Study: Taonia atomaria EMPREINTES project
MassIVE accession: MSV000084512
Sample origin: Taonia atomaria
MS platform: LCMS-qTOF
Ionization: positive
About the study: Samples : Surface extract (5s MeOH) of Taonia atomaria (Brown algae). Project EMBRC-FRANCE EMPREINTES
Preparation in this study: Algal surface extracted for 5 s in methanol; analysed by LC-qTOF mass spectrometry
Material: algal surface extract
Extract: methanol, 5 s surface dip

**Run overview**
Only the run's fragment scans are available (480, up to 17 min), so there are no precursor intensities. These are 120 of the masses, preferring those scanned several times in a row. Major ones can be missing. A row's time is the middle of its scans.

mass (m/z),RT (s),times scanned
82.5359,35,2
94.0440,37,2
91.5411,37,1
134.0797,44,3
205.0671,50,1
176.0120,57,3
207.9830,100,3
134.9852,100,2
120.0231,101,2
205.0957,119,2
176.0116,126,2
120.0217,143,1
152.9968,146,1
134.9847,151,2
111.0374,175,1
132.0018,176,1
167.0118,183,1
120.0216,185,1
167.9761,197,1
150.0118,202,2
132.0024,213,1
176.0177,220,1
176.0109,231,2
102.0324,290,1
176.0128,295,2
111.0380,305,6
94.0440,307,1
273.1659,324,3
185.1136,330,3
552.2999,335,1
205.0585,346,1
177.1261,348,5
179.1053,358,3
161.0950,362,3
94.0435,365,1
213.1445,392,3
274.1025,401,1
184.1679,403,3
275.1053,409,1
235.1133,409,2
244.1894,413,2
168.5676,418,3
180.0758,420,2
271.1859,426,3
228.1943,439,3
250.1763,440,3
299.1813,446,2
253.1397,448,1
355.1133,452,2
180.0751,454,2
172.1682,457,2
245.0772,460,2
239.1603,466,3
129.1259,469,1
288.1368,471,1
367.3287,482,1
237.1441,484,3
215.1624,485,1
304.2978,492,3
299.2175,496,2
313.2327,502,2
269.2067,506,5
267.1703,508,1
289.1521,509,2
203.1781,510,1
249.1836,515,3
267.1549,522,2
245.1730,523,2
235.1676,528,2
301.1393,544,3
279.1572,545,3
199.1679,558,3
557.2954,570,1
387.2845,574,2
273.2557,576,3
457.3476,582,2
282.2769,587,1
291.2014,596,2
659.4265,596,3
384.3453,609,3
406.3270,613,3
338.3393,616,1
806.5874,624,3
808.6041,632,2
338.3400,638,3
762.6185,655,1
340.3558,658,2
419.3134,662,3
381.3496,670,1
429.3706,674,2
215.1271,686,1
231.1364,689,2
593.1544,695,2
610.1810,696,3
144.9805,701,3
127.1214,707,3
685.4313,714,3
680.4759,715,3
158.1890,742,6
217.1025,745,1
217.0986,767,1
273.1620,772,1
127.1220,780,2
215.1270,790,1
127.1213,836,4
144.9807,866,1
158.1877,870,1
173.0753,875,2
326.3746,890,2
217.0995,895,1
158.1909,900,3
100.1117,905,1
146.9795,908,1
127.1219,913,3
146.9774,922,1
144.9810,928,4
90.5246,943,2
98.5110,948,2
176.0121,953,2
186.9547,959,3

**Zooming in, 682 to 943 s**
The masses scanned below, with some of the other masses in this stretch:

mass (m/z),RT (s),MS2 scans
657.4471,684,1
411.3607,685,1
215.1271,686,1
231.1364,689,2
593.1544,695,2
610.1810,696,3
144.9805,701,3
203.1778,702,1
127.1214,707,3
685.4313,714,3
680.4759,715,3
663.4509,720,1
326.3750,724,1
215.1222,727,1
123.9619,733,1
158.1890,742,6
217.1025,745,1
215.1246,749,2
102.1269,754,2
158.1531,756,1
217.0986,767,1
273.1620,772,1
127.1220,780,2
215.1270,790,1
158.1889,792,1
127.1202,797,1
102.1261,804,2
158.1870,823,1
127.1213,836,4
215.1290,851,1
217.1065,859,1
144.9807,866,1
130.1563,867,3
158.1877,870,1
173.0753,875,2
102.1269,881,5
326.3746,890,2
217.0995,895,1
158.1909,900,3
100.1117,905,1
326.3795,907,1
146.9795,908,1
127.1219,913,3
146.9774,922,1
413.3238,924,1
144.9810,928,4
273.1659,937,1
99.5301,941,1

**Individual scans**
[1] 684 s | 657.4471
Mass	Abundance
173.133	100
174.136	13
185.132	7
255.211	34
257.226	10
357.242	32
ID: Ion C43H61O5+, likely [M+H]+ of C43H60O5; structure open. (p = 0.98). Likely class: Prenol lipids.
Ranked candidates for C43H60O5 [M+H]+: CC(C)c1ccc2c(c1)CCC1C(C)(OC(=O)CC(O)COC(=O)C3(C)CCCC4(C)c5ccc(C(C)C)cc5CCC34)CCCC21C, p=8%; CC(C)c1ccc2c(c1)CCC1C(C)(C(=O)OCC(O)COC(=O)C3(C)CCCC4(C)c5ccc(C(C)C)cc5CCC34)CCCC21C (in silico), p=7%; CC(C)c1ccc2c(c1)CCC1C(C)(C(=O)OCC(CO)OC(=O)C3(C)CCCC4(C)c5ccc(C(C)C)cc5CCC34)CCCC21C (in silico), p=5%; none of these, p=80%
Peak formulas, by exact mass: 173.133 = C13H17+; 185.132 = C14H17+; 255.211 = C19H27+; 257.226 = C19H29+; 357.242 = C23H33O3+

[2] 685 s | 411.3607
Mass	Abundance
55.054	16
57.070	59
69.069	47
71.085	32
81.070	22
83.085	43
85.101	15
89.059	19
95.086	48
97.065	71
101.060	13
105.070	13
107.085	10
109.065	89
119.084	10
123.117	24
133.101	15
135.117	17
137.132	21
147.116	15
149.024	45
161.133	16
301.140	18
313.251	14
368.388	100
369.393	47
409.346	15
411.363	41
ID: Tentative composition C29H47O+. (p = 0.60).
Ranked candidates for C29H46O [M+H]+: Stigmasta-4,22-dien-3-one, CCC(C=CC(C)C1CCC2C3CCC4=CC(=O)CCC4(C)C3CCC12C)C(C)C, p=10%; none of these, p=90%
Peak formulas, by exact mass: 55.054 = C4H7+; 57.070 = C4H9+; 69.069 = C5H9+; 71.085 = C5H11+; 81.070 = C6H9+; 83.085 = C6H11+; 85.101 = C6H13+; 95.086 = C7H11+; 97.065 = C6H9O+; 105.070 = C8H9+; 107.085 = C8H11+; 109.065 = C7H9O+; 123.117 = C9H15+; 133.101 = C10H13+; 135.117 = C10H15+; 137.132 = C10H17+; 147.116 = C11H15+; 161.133 = C12H17+; 313.251 = C22H33O+; 411.363 = C29H47O+ precursor

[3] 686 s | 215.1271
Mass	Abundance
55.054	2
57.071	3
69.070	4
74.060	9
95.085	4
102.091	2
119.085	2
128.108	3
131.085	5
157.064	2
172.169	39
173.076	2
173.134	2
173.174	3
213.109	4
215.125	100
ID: Small ions: 95.085 C7H11+, 69.070 C5H9+, 57.071 C4H9+, 55.054 C4H7+. Formula: undetermined. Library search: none.

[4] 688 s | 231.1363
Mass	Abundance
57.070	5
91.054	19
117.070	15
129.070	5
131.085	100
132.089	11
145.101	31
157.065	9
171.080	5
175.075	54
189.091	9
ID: Composition C15H19O2+; not identified further. (p = 1.00).
Peak formulas, by exact mass: 57.070 = C4H9+; 91.054 = C7H7+; 117.070 = C9H9+; 129.070 = C10H9+; 131.085 = C10H11+; 145.101 = C11H13+; 157.065 = C11H9O+; 171.080 = C12H11O+; 175.075 = C11H11O2+; 189.091 = C12H13O2+

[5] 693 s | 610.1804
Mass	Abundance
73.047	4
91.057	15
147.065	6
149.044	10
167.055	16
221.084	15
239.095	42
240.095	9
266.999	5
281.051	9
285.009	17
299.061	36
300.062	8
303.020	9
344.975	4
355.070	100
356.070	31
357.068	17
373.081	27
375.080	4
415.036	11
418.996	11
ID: Likely siloxane background ion. (p = 0.95)

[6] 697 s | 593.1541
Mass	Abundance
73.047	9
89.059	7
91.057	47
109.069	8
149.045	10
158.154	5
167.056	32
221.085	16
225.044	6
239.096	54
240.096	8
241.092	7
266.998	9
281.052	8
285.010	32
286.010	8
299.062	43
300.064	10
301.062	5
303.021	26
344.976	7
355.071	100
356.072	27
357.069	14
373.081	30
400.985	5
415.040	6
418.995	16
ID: Likely siloxane background ion. (p = 0.95)

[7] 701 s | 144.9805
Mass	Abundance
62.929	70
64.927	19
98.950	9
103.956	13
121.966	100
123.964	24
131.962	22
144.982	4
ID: Likely inorganic or metal-containing ion. (p = 0.80)

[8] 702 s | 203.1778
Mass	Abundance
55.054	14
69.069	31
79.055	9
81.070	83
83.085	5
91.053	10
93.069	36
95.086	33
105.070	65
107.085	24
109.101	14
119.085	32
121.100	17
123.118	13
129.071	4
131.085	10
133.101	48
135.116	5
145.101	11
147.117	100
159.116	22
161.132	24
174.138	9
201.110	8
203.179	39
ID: Composition C15H23+; not identified further. (p = 1.00).
Peak formulas, by exact mass: 55.054 = C4H7+; 69.069 = C5H9+; 79.055 = C6H7+; 81.070 = C6H9+; 83.085 = C6H11+; 91.053 = C7H7+; 93.069 = C7H9+; 95.086 = C7H11+; 105.070 = C8H9+; 107.085 = C8H11+; 109.101 = C8H13+; 119.085 = C9H11+; 121.100 = C9H13+; 123.118 = C9H15+; 131.085 = C10H11+; 133.101 = C10H13+; 135.116 = C10H15+; 145.101 = C11H13+; 147.117 = C11H15+; 159.116 = C12H15+; 161.132 = C12H17+; 203.179 = C15H23+ precursor

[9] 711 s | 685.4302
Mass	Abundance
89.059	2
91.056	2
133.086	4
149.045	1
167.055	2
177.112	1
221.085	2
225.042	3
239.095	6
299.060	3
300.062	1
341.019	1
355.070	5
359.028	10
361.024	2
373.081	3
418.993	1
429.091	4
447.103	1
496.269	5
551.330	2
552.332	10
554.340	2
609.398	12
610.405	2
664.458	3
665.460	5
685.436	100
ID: Tentative composition C42H63NaO4P+. Another ion of the same compound would help confirm this.

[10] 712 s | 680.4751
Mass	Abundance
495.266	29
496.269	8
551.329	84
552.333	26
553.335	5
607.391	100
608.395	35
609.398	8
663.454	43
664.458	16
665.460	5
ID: [M+NH4]+ of C42H63O4P, probably Tris(2,4-di-tert-butylphenyl)phosphate, CC(C)(C)c1ccc(OP(=O)(Oc2ccc(C(C)(C)C)cc2C(C)(C)C)Oc2ccc(C(C)(C)C)cc2C(C)(C)C)c(C(C)(C)C)c1. (p = 0.80). Likely class: Organic phosphoric acids and derivatives.
Ranked candidates for C42H63O4P [M+NH4]+: Tris(2,4-di-tert-butylphenyl)phosphate, CC(C)(C)c1ccc(OP(=O)(Oc2ccc(C(C)(C)C)cc2C(C)(C)C)Oc2ccc(C(C)(C)C)cc2C(C)(C)C)c(C(C)(C)C)c1, p=80%; none of these, p=20%
Peak formulas, by exact mass: 495.266 = C30H40O4P+; 551.329 = C34H48O4P+; 607.391 = C38H56O4P+; 663.454 = C42H64O4P+

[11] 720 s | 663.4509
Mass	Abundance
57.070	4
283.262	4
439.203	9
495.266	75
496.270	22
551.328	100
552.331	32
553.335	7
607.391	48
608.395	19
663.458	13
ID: Tris(2,4-di-tert-butylphenyl)phosphate, C42H63O4P, [M+H]+, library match (level 2). SMILES CC(C)(C)c1ccc(OP(=O)(Oc2ccc(C(C)(C)C)cc2C(C)(C)C)Oc2ccc(C(C)(C)C)cc2C(C)(C)C)c(C(C)(C)C)c1 Regioisomers cannot be ruled out by MS2. Class: Organic phosphoric acids and derivatives.
Peak formulas, by exact mass: 439.203 = C26H32O4P+; 495.266 = C30H40O4P+; 551.328 = C34H48O4P+; 607.391 = C38H56O4P+; 663.458 = C42H64O4P+ precursor

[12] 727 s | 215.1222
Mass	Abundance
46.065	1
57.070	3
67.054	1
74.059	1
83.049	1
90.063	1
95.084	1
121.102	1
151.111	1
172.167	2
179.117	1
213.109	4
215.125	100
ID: Small ions: 121.102 C9H13+, 74.059 C3H8NO+, 57.070 C4H9+, 46.065 C2H8N+. Formula: undetermined. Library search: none.

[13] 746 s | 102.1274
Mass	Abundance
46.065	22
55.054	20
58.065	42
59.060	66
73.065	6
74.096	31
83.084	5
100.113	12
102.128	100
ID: Composition C6H16N+; not identified further. (p = 1.00). Likely class: Organonitrogen compounds. Possibly formed in the source.
Peak formulas, by exact mass: 46.065 = C2H8N+; 55.054 = C4H7+; 58.065 = C3H8N+; 74.096 = C4H12N+; 102.128 = C6H16N+ precursor

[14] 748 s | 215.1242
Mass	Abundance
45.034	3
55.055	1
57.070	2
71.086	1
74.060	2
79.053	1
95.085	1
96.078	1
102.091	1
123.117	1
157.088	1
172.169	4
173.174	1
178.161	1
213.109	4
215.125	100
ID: Small ions: 71.086 C5H11+, 57.070 C4H9+, 45.034 C2H5O+. Formula: undetermined. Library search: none.

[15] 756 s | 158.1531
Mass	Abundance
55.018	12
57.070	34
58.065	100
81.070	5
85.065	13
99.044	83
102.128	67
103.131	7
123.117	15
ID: Tentatively 2,2,6,6-Tetramethyl-4-piperidinol, CC1(C)CC(O)CC(C)(C)N1 (C9H19NO, [M+H]+). A better scan would help confirm this. (p = 0.61).
Ranked candidates for C9H19NO [M+H]+: 2,2,6,6-Tetramethyl-4-piperidinol, CC1(C)CC(O)CC(C)(C)N1, p=61%; none of these, p=39%
Peak formulas, by exact mass: 55.018 = C3H3O+; 57.070 = C4H9+; 58.065 = C3H8N+; 81.070 = C6H9+; 85.065 = C5H9O+; 102.128 = C6H16N+; 123.117 = C9H15+

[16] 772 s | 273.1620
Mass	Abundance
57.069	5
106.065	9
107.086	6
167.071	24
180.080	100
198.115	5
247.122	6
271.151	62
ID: Small ions: 107.086 C8H11+, 57.069 C4H9+. Formula: undetermined. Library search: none.

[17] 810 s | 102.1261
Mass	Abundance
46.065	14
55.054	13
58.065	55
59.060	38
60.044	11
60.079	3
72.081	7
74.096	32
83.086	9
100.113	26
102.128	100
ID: Ion C6H16N+, likely [M+H]+ of C6H15N; structure open. (p = 0.99). Likely class: Organonitrogen compounds.
Ranked candidates for C6H15N [M+H]+: Triethylamine, CCN(CC)CC, p=43%; hexylamine, CCCCCCN, p=10%; none of these, p=47%
Peak formulas, by exact mass: 46.065 = C2H8N+; 55.054 = C4H7+; 58.065 = C3H8N+; 72.081 = C4H10N+; 74.096 = C4H12N+; 102.128 = C6H16N+ precursor

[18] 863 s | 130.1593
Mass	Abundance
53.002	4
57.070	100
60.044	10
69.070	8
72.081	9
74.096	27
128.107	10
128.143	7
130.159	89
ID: Tentative composition C8H20N+. A better scan would help confirm this. (p = 0.66).
Peak formulas, by exact mass: 57.070 = C4H9+; 69.070 = C5H9+; 72.081 = C4H10N+; 74.096 = C4H12N+; 130.159 = C8H20N+ precursor

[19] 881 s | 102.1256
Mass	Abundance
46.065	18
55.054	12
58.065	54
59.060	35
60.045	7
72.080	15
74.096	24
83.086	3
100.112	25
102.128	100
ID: Ion C6H16N+, likely [M+H]+ of C6H15N; structure open. (p = 0.89). Likely class: Organonitrogen compounds.
Ranked candidates for C6H15N [M+H]+: Triethylamine, CCN(CC)CC, p=27%; hexylamine, CCCCCCN, p=12%; none of these, p=61%
Peak formulas, by exact mass: 46.065 = C2H8N+; 55.054 = C4H7+; 58.065 = C3H8N+; 72.080 = C4H10N+; 74.096 = C4H12N+; 102.128 = C6H16N+ precursor

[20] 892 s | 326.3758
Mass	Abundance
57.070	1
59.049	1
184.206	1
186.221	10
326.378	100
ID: Composition C22H48N+; not identified further. (p = 1.00). Likely class: Organonitrogen compounds.
Peak formulas, by exact mass: 57.070 = C4H9+; 184.206 = C12H26N+; 186.221 = C12H28N+; 326.378 = C22H48N+ precursor

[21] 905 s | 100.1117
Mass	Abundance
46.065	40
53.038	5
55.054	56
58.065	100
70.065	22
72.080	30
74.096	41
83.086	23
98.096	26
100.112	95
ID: Ion C6H14N+, likely [M+H]+ of C6H13N; structure open. (p = 0.96).
Peak formulas, by exact mass: 46.065 = C2H8N+; 53.038 = C4H5+; 55.054 = C4H7+; 58.065 = C3H8N+; 70.065 = C4H8N+; 72.080 = C4H10N+; 74.096 = C4H12N+; 83.086 = C6H11+; 100.112 = C6H14N+ precursor

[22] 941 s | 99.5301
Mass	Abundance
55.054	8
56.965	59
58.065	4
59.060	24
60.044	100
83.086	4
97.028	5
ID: Formula: undetermined. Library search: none.

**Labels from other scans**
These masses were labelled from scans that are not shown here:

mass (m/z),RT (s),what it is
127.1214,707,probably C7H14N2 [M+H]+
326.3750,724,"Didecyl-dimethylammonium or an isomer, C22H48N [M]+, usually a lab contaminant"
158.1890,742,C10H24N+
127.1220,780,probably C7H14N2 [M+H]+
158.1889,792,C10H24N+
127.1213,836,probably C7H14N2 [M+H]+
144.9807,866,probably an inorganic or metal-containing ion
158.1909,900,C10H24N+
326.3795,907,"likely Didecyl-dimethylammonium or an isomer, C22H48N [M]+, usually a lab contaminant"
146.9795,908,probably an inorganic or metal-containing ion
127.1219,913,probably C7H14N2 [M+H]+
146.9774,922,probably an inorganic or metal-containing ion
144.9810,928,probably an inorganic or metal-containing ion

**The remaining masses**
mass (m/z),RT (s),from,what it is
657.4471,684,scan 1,probably C43H60O5 [M+H]+
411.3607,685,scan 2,tentatively C29H47O+
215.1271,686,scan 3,unlabelled
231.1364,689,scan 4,C15H19O2+
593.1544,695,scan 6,probably a siloxane background ion
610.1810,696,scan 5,probably a siloxane background ion
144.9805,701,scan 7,probably an inorganic or metal-containing ion
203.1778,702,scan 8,C15H23+
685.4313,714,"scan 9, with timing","probably [M+Na]+ of the molecule that gives 680.4759 (likely Tris(2,4-di-tert-butylphenyl)phosphate), usually a lab contaminant"
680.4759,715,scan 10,"likely Tris(2,4-di-tert-butylphenyl)phosphate, C42H63O4P [M+NH4]+, usually a lab contaminant"
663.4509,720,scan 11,"putatively Tris(2,4-di-tert-butylphenyl)phosphate, C42H63O4P [M+H]+, usually a lab contaminant"
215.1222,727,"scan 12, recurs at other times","unlabelled (perhaps background, or a peak's tail)"
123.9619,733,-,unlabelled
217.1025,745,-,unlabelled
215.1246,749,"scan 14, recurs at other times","unlabelled (perhaps background, or a peak's tail)"
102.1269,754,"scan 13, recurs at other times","C6H16N+ (perhaps background, or a peak's tail)"
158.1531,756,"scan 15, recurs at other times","tentatively 2,2,6,6-Tetramethyl-4-piperidinol, C9H19NO [M+H]+, usually a lab contaminant (perhaps background, or a peak's tail)"
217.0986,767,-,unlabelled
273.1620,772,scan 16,unlabelled
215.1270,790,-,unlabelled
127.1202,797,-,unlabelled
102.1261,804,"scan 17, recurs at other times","probably C6H15N [M+H]+ (perhaps background, or a peak's tail)"
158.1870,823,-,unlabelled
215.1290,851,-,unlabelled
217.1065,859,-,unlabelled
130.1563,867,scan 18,tentatively C8H20N+
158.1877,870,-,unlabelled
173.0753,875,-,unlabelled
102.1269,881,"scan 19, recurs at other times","probably C6H15N [M+H]+ (perhaps background, or a peak's tail)"
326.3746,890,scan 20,C22H48N+
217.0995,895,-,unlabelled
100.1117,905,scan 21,probably C6H13N [M+H]+
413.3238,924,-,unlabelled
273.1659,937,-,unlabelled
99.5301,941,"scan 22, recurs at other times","unlabelled (perhaps background, or a peak's tail)"

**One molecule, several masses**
- At 715 s, 2 masses probably come from one molecule, likely Tris(2,4-di-tert-butylphenyl)phosphate (C42H63O4P), usually a lab contaminant: 680.4759 [M+NH4]+ and 685.4313 [M+Na]+.